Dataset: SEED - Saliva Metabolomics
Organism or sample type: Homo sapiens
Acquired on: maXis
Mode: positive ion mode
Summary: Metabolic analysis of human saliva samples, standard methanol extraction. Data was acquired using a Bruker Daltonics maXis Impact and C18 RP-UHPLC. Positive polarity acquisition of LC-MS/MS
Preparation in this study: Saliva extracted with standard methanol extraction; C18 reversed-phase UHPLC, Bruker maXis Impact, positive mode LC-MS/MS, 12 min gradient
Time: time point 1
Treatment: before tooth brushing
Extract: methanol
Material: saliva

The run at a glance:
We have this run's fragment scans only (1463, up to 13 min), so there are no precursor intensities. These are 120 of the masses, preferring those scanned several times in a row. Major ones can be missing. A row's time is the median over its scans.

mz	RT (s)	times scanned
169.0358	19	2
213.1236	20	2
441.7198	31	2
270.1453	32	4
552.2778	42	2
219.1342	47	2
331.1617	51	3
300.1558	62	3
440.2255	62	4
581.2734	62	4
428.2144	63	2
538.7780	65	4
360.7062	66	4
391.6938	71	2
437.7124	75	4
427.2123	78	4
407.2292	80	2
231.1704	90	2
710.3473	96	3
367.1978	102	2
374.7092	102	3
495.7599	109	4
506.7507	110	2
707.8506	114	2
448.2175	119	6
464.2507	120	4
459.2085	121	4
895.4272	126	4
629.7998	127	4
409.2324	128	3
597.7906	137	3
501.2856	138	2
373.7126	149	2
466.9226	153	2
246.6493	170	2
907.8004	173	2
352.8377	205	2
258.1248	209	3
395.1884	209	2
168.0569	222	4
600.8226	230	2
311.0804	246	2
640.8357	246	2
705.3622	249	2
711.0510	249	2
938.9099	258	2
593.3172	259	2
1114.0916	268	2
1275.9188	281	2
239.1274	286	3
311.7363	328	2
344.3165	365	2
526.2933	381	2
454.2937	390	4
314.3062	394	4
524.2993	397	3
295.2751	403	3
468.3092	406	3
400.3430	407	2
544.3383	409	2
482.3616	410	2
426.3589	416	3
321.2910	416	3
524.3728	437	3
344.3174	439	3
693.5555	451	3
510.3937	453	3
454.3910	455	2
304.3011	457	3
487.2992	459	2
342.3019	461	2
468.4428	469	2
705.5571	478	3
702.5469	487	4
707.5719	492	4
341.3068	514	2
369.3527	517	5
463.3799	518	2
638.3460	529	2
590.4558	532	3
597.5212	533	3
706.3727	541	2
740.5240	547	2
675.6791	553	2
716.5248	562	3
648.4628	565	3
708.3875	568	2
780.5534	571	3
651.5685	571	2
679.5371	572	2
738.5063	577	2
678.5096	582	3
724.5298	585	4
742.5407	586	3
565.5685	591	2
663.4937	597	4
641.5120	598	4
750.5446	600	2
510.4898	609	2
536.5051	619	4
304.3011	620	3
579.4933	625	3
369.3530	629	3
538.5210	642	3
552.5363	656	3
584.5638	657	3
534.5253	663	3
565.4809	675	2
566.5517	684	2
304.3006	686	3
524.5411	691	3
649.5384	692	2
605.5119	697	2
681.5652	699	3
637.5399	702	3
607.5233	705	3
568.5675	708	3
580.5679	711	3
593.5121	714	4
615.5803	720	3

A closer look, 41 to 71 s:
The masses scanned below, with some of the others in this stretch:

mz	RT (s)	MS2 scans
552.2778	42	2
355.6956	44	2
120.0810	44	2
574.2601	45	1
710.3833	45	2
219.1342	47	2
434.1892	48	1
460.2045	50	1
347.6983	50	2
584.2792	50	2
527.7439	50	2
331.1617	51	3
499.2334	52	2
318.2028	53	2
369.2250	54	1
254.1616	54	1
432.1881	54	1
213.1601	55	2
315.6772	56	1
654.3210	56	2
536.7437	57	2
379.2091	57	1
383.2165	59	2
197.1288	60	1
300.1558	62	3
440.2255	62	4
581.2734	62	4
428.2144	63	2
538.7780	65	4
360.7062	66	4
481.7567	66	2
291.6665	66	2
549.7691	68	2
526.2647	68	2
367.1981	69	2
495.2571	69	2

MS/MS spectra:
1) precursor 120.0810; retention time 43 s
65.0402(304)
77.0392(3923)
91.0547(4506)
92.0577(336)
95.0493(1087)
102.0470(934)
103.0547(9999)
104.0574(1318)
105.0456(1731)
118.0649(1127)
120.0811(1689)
The ion is C8H10N+.
Peak assignments: 77.0392 C6H5+ (loss of C2H5N); 91.0547 C7H7+ (loss of CH3N); 103.0547 C8H7+ (loss of NH3); 120.0811 C8H10N+ precursor

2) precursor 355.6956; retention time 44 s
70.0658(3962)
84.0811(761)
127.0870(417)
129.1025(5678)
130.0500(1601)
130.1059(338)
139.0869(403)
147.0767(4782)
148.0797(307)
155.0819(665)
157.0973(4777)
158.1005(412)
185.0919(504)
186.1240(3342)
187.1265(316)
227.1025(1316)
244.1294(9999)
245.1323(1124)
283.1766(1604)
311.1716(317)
By mass alone: 155.0819 C7H11N2O2+, 147.0767 C5H11N2O3+, 130.0500 C5H8NO3+, 129.1025 C6H13N2O+, 84.0811 C5H10N+, 70.0658 C4H8N+. Commonly read as 70.0658 (proline immonium), though other structures fit.

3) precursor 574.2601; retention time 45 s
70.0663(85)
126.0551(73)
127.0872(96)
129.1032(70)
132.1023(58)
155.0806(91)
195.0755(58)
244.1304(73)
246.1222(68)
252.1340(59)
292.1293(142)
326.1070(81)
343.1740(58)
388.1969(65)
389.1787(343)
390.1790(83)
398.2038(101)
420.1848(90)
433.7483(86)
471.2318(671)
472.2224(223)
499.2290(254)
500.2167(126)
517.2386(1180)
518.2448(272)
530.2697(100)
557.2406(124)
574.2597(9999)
Likely formula C24H37N7O8 ([M+Na]+, ion C24H37N7NaO8+). This ion alone may not settle the call.
Peak assignments: 70.0663 C4H8N+; 126.0551 C6H8NO2+; 127.0872 C6H11N2O+; 129.1032 C6H13N2O+; 132.1023 C6H14NO2+; 246.1222 C11H17N3NaO2+; 472.2224 C23H30N5O6+; 499.2290 C22H32N6NaO6+ (loss of C2H5NO2); 500.2167 C24H30N5O7+; 517.2386 C22H34N6NaO7+ (loss of C2H3NO); 530.2697 C23H37N7NaO6+ (loss of CO2); 574.2597 C24H37N7NaO8+ precursor

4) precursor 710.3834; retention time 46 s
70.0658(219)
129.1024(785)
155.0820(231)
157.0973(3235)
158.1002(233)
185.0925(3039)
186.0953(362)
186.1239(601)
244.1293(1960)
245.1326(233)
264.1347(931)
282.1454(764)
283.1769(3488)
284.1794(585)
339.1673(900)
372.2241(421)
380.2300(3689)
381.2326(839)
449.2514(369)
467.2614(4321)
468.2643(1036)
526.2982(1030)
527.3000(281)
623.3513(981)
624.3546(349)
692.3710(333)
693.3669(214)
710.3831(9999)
Likely formula C31H51N9O10 ([M+H]+, ion C31H52N9O10+).
Peak assignments: 70.0658 C4H8N+; 129.1024 C6H13N2O+; 155.0820 C7H11N2O2+; 157.0973 C7H13N2O2+; 185.0925 C8H13N2O3+; 186.1239 C8H16N3O2+; 244.1293 C10H18N3O4+; 264.1347 C13H18N3O3+; 282.1454 C13H20N3O4+; 623.3513 C28H47N8O8+ (loss of C3H5NO2); 710.3831 C31H52N9O10+ precursor
Candidates for C31H51N9O10 [M+H]+, with the chance of each: 0.19 NCCCCC(NC(=O)CNC(=O)C1CCCN1C(=O)C1CCCN1C(=O)C(N)CO)C(=O)N1CCCC1C(=O)NC(CCC(N)=O)C(=O)O (in silico); 0.81 none of these

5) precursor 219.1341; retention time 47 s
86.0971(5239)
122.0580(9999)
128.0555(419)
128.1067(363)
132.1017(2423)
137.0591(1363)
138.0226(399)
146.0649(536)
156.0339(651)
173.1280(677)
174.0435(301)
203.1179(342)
Likely formula C9H18N2O4 ([M+H]+, ion C9H19N2O4+). Likely class: Carboxylic acids and derivatives. This scan alone may not settle the call.
Peak assignments: 86.0971 C5H12N+; 132.1017 C6H14NO2+ (loss of C3H5NO2); 137.0591 C8H9O2+; 173.1280 C8H17N2O2+ (loss of CH2O2)
Candidates for C9H18N2O4 [M+H]+, with the chance of each: 0.11 Serylleucine, CC(C)CC(NC(=O)C(N)CO)C(=O)O; 0.89 none of these

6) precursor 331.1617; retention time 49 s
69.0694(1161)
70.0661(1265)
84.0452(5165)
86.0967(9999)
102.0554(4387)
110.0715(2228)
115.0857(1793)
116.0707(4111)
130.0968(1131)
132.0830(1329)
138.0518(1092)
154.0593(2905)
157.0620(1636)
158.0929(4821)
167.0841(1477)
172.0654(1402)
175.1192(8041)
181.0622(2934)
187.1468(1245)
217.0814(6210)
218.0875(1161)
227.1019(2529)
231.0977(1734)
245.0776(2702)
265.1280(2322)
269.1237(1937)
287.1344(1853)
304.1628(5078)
By mass alone: 158.0929 C6H12N3O2+, 116.0707 C5H10NO2+, 110.0715 C5H8N3+, 102.0554 C4H8NO2+, 86.0967 C5H12N+, 84.0452 C4H6NO+, 69.0694 C5H9+. Commonly read as 110.0715 (histidine immonium), 86.0967 (leucine or isoleucine immonium), 84.0452 (glutamate or glutamine fragment), though other structures fit.

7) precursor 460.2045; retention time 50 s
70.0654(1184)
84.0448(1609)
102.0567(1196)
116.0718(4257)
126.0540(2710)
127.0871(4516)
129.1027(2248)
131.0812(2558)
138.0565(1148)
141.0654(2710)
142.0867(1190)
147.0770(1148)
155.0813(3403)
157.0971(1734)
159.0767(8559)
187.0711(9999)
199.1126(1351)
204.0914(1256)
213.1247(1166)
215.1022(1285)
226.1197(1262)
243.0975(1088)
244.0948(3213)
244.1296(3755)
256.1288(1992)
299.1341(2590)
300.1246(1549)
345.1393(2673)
Likely formula C18H29N5O9 ([M+H]+, ion C18H30N5O9+).
Peak assignments: 70.0654 C4H8N+; 84.0448 C4H6NO+; 116.0718 C5H10NO2+; 126.0540 C4H6N4O+•; 127.0871 C6H11N2O+; 129.1027 C6H13N2O+; 131.0812 C5H11N2O2+; 141.0654 C6H9N2O2+; 142.0867 C7H12NO2+; 147.0770 C5H11N2O3+; 155.0813 C7H11N2O2+; 157.0971 C7H13N2O2+; 159.0767 C6H11N2O3+; 187.0711 C7H11N2O4+; 199.1126 C14H15O+; 213.1247 C10H17N2O3+; 226.1197 C10H16N3O3+; 243.0975 C10H15N2O5+; 244.0948 C11H16O6+•; 244.1296 C10H18N3O4+; 256.1288 C11H18N3O4+; 299.1341 C11H23O9+
Candidates for C18H29N5O9 [M+H]+, with the chance of each: 0.16 CC(O)C(NC(=O)CNC(=O)C(CCC(=O)O)NC(=O)CN)C(=O)N1CCCC1C(=O)O (in silico); 0.84 none of these

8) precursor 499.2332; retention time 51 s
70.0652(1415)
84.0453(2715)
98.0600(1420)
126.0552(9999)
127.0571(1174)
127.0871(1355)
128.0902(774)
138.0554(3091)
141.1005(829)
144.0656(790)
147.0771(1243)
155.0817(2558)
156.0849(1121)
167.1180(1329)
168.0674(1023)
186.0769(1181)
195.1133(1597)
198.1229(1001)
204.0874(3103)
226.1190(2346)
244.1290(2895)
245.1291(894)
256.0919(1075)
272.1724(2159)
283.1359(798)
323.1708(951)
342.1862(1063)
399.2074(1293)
By mass alone: 147.0771 C5H11N2O3+, 144.0656 C6H10NO3+, 138.0554 C7H8NO2+, 127.0871 C6H11N2O+, 126.0552 C6H8NO2+, 84.0453 C4H6NO+, 70.0652 C4H8N+. Commonly read as 84.0453 (glutamate or glutamine fragment), though other structures fit.

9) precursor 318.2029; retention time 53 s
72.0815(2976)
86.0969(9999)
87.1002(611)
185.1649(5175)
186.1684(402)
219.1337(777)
Likely formula C14H27N3O5 ([M+H]+, ion C14H28N3O5+). Likely class: Polypeptides.
Peak assignments: 72.0815 C4H10N+; 86.0969 C5H12N+; 185.1649 C10H21N2O+; 219.1337 C9H19N2O4+ (loss of C5H9NO)
Candidates for C14H27N3O5 [M+H]+, with the chance of each: 0.13 Val-Ile-Ser, CCC(C)C(NC(=O)C(N)C(C)C)C(=O)NC(CO)C(=O)O; 0.06 Val-Leu-Ser, CC(C)CC(NC(=O)C(N)C(C)C)C(=O)NC(CO)C(=O)O; 0.06 Ile-Val-Ser, CCC(C)C(N)C(=O)NC(C(=O)NC(CO)C(=O)O)C(C)C; 0.03 Leu-Val-Ser, CC(C)CC(N)C(=O)NC(C(=O)NC(CO)C(=O)O)C(C)C; 0.72 none of these

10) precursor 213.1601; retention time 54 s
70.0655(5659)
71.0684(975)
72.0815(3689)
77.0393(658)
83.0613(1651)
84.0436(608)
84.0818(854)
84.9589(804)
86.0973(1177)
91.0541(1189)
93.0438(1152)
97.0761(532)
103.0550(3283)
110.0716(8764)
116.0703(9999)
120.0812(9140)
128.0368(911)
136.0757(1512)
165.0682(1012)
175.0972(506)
The ion is C11H21N2O2+.
Peak assignments: 70.0655 C4H8N+; 72.0815 C4H10N+; 77.0393 C6H5+; 83.0613 C4H7N2+; 84.0818 C5H10N+; 86.0973 C5H12N+; 91.0541 C7H7+; 97.0761 C5H9N2+; 103.0550 C8H7+; 116.0703 C5H10NO2+ (loss of C6H11N); 120.0812 C8H10N+; 136.0757 C8H10NO+

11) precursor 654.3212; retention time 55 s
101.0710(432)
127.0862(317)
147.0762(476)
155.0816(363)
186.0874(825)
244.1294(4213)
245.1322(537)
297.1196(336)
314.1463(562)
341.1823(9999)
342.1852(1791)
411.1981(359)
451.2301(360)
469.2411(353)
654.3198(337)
Likely formula C27H43N9O10 ([M+H]+, ion C27H44N9O10+).
Peak assignments: 101.0710 C4H9N2O+; 147.0762 C5H11N2O3+; 186.0874 C7H12N3O3+; 244.1294 C10H18N3O4+; 654.3198 C27H44N9O10+ precursor
Candidates for C27H43N9O10 [M+H]+, with the chance of each: 0.13 NCC(=O)NC(CCC(N)=O)C(=O)NC(CCC(N)=O)C(=O)N1CCCC1C(=O)N1CCCC1C(=O)NC(CCC(N)=O)C(=O)O (in silico); 0.87 none of these

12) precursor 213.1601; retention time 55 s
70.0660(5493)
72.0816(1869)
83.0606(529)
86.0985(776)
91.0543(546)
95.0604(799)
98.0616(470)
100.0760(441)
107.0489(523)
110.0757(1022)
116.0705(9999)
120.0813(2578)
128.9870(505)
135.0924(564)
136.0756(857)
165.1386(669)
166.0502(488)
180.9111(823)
The ion is C11H21N2O2+.
Peak assignments: 70.0660 C4H8N+; 72.0816 C4H10N+; 83.0606 C4H7N2+; 91.0543 C7H7+; 95.0604 C5H7N2+; 100.0760 C5H10NO+; 107.0489 C7H7O+; 116.0705 C5H10NO2+ (loss of C6H11N); 120.0813 C8H10N+; 135.0924 C8H11N2+; 136.0756 C8H10NO+; 165.1386 C10H17N2+ (loss of CH4O2)

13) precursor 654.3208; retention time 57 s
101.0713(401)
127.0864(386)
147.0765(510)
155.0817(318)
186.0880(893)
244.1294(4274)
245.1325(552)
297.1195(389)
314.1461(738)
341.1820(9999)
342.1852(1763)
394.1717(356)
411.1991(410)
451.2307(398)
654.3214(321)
Likely formula C27H43N9O10 ([M+H]+, ion C27H44N9O10+).
Peak assignments: 101.0713 C4H9N2O+; 147.0765 C5H11N2O3+; 186.0880 C7H12N3O3+; 244.1294 C10H18N3O4+; 654.3214 C27H44N9O10+ precursor
Candidates for C27H43N9O10 [M+H]+, with the chance of each: 0.13 NCC(=O)NC(CCC(N)=O)C(=O)NC(CCC(N)=O)C(=O)N1CCCC1C(=O)N1CCCC1C(=O)NC(CCC(N)=O)C(=O)O (in silico); 0.87 none of these

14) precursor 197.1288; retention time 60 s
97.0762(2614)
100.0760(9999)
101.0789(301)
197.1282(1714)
Likely formula C10H16N2O2 ([M+H]+, ion C10H17N2O2+).
Peak assignments: 97.0762 C5H9N2+; 100.0760 C5H10NO+ (loss of C5H7NO); 197.1282 C10H17N2O2+ precursor

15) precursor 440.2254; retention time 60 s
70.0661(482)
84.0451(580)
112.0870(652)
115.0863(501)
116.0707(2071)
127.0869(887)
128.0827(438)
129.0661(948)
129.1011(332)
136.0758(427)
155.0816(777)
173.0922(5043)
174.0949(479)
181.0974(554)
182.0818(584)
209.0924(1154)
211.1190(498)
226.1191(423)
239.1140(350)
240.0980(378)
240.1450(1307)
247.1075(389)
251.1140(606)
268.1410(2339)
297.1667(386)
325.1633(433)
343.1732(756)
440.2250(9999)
Likely formula C18H29N7O6 ([M+H]+, ion C18H30N7O6+).
Peak assignments: 70.0661 C4H8N+; 84.0451 C4H6NO+; 112.0870 C5H10N3+; 115.0863 C5H11N2O+; 116.0707 C5H10NO2+; 127.0869 C6H11N2O+; 128.0827 C5H10N3O+; 129.0661 C5H9N2O2+; 136.0758 C8H10NO+; 155.0816 C7H11N2O2+; 173.0922 C7H13N2O3+; 181.0974 C9H13N2O2+; 182.0818 C9H12NO3+; 209.0924 C10H13N2O3+; 226.1191 C10H16N3O3+; 239.1140 C10H15N4O3+; 240.0980 C10H14N3O4+; 247.1075 C13H15N2O3+; 251.1140 C11H15N4O3+; 268.1410 C11H18N5O3+; 297.1667 C12H21N6O3+; 325.1633 C13H21N6O4+; 343.1732 C13H23N6O5+ (loss of C5H7NO); 440.2250 C18H30N7O6+ precursor
Candidates for C18H29N7O6 [M+H]+, with the chance of each: 0.21 N=C(N)NCCCC(NC(=O)C1CCC(=O)N1)C(=O)NCC(=O)N1CCCC1C(=O)O (in silico); 0.79 none of these

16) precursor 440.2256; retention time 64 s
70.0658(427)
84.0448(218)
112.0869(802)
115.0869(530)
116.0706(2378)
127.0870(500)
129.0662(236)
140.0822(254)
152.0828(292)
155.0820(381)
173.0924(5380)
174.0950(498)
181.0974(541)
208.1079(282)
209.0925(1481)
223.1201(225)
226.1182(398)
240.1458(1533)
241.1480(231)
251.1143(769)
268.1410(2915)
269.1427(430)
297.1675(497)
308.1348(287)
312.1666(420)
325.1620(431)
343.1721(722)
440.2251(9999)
Likely formula C18H29N7O6 ([M+H]+, ion C18H30N7O6+).
Peak assignments: 70.0658 C4H8N+; 84.0448 C4H6NO+; 112.0869 C5H10N3+; 115.0869 C5H11N2O+; 116.0706 C5H10NO2+; 127.0870 C6H11N2O+; 129.0662 C5H9N2O2+; 140.0822 C6H10N3O+; 152.0828 C7H10N3O+; 155.0820 C7H11N2O2+; 173.0924 C7H13N2O3+; 181.0974 C9H13N2O2+; 208.1079 C10H14N3O2+; 209.0925 C10H13N2O3+; 223.1201 C10H15N4O2+; 251.1143 C11H15N4O3+; 268.1410 C11H18N5O3+; 297.1675 C12H21N6O3+; 308.1348 C13H18N5O4+; 312.1666 C13H22N5O4+; 325.1620 C13H21N6O4+; 343.1721 C13H23N6O5+ (loss of C5H7NO); 440.2251 C18H30N7O6+ precursor
Candidates for C18H29N7O6 [M+H]+, with the chance of each: 0.21 N=C(N)NCCCC(NC(=O)C1CCC(=O)N1)C(=O)NCC(=O)N1CCCC1C(=O)O (in silico); 0.79 none of these

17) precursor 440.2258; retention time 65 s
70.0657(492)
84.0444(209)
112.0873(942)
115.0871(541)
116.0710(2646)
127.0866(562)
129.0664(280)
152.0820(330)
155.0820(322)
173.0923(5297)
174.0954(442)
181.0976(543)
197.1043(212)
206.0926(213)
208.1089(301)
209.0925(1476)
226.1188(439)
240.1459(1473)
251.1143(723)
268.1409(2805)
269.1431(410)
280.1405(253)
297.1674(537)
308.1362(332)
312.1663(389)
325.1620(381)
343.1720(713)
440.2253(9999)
Likely formula C18H29N7O6 ([M+H]+, ion C18H30N7O6+).
Peak assignments: 70.0657 C4H8N+; 112.0873 C5H10N3+; 115.0871 C5H11N2O+; 116.0710 C5H10NO2+; 127.0866 C6H11N2O+; 129.0664 C5H9N2O2+; 152.0820 C7H10N3O+; 155.0820 C7H11N2O2+; 173.0923 C7H13N2O3+; 181.0976 C9H13N2O2+; 197.1043 C8H13N4O2+; 206.0926 C10H12N3O2+; 208.1089 C10H14N3O2+; 209.0925 C10H13N2O3+; 226.1188 C10H16N3O3+; 251.1143 C11H15N4O3+; 268.1409 C11H18N5O3+; 280.1405 C12H18N5O3+; 297.1674 C12H21N6O3+; 308.1362 C13H18N5O4+; 312.1663 C13H22N5O4+; 325.1620 C13H21N6O4+; 343.1720 C13H23N6O5+ (loss of C5H7NO); 440.2253 C18H30N7O6+ precursor
Candidates for C18H29N7O6 [M+H]+, with the chance of each: 0.21 N=C(N)NCCCC(NC(=O)C1CCC(=O)N1)C(=O)NCC(=O)N1CCCC1C(=O)O (in silico); 0.79 none of these

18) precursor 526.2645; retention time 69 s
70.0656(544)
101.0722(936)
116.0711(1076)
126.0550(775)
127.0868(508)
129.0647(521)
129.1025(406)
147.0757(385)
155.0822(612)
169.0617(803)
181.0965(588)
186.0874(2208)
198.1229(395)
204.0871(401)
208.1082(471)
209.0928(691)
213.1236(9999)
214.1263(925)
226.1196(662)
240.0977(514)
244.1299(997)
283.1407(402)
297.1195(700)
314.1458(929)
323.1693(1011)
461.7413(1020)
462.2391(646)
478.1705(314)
By mass alone: 155.0822 C7H11N2O2+, 127.0868 C6H11N2O+, 116.0711 C5H10NO2+, 70.0656 C4H8N+.

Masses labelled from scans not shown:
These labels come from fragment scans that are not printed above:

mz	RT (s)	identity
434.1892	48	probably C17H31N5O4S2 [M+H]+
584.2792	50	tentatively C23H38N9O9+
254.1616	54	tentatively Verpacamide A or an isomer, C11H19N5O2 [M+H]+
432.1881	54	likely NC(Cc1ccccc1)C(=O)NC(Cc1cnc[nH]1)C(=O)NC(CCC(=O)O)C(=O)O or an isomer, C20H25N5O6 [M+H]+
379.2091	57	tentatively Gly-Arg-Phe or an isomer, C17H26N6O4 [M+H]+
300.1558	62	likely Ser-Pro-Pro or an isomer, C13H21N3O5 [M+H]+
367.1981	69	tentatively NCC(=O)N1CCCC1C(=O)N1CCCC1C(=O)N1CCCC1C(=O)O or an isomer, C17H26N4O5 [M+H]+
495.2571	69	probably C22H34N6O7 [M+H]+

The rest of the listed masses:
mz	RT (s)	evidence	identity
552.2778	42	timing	probably [M+H]+ of the molecule that gives 574.2601 (C24H37N7O8)
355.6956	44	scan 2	unassigned
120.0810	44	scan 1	C8H10N+
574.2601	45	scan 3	probably C24H37N7O8 [M+Na]+
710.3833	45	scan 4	probably C31H51N9O10 [M+H]+
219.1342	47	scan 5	probably C9H18N2O4 [M+H]+
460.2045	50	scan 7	probably C18H29N5O9 [M+H]+
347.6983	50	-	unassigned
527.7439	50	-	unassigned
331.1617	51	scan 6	unassigned
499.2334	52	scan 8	unassigned
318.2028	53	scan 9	probably C14H27N3O5 [M+H]+
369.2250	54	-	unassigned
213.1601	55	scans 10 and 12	C11H21N2O2+
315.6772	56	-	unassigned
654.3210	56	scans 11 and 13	probably C27H43N9O10 [M+H]+
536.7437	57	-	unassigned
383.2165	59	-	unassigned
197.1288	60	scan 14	probably C10H16N2O2 [M+H]+
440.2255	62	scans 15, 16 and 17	probably C18H29N7O6 [M+H]+
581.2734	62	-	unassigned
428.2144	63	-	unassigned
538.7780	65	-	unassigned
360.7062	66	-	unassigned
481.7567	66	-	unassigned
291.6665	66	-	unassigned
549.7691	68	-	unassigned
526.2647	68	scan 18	unassigned

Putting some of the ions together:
- At 45 s, 2 masses probably come from one molecule, C24H37N7O8: 574.2601 [M+Na]+ and 552.2778 [M+H]+.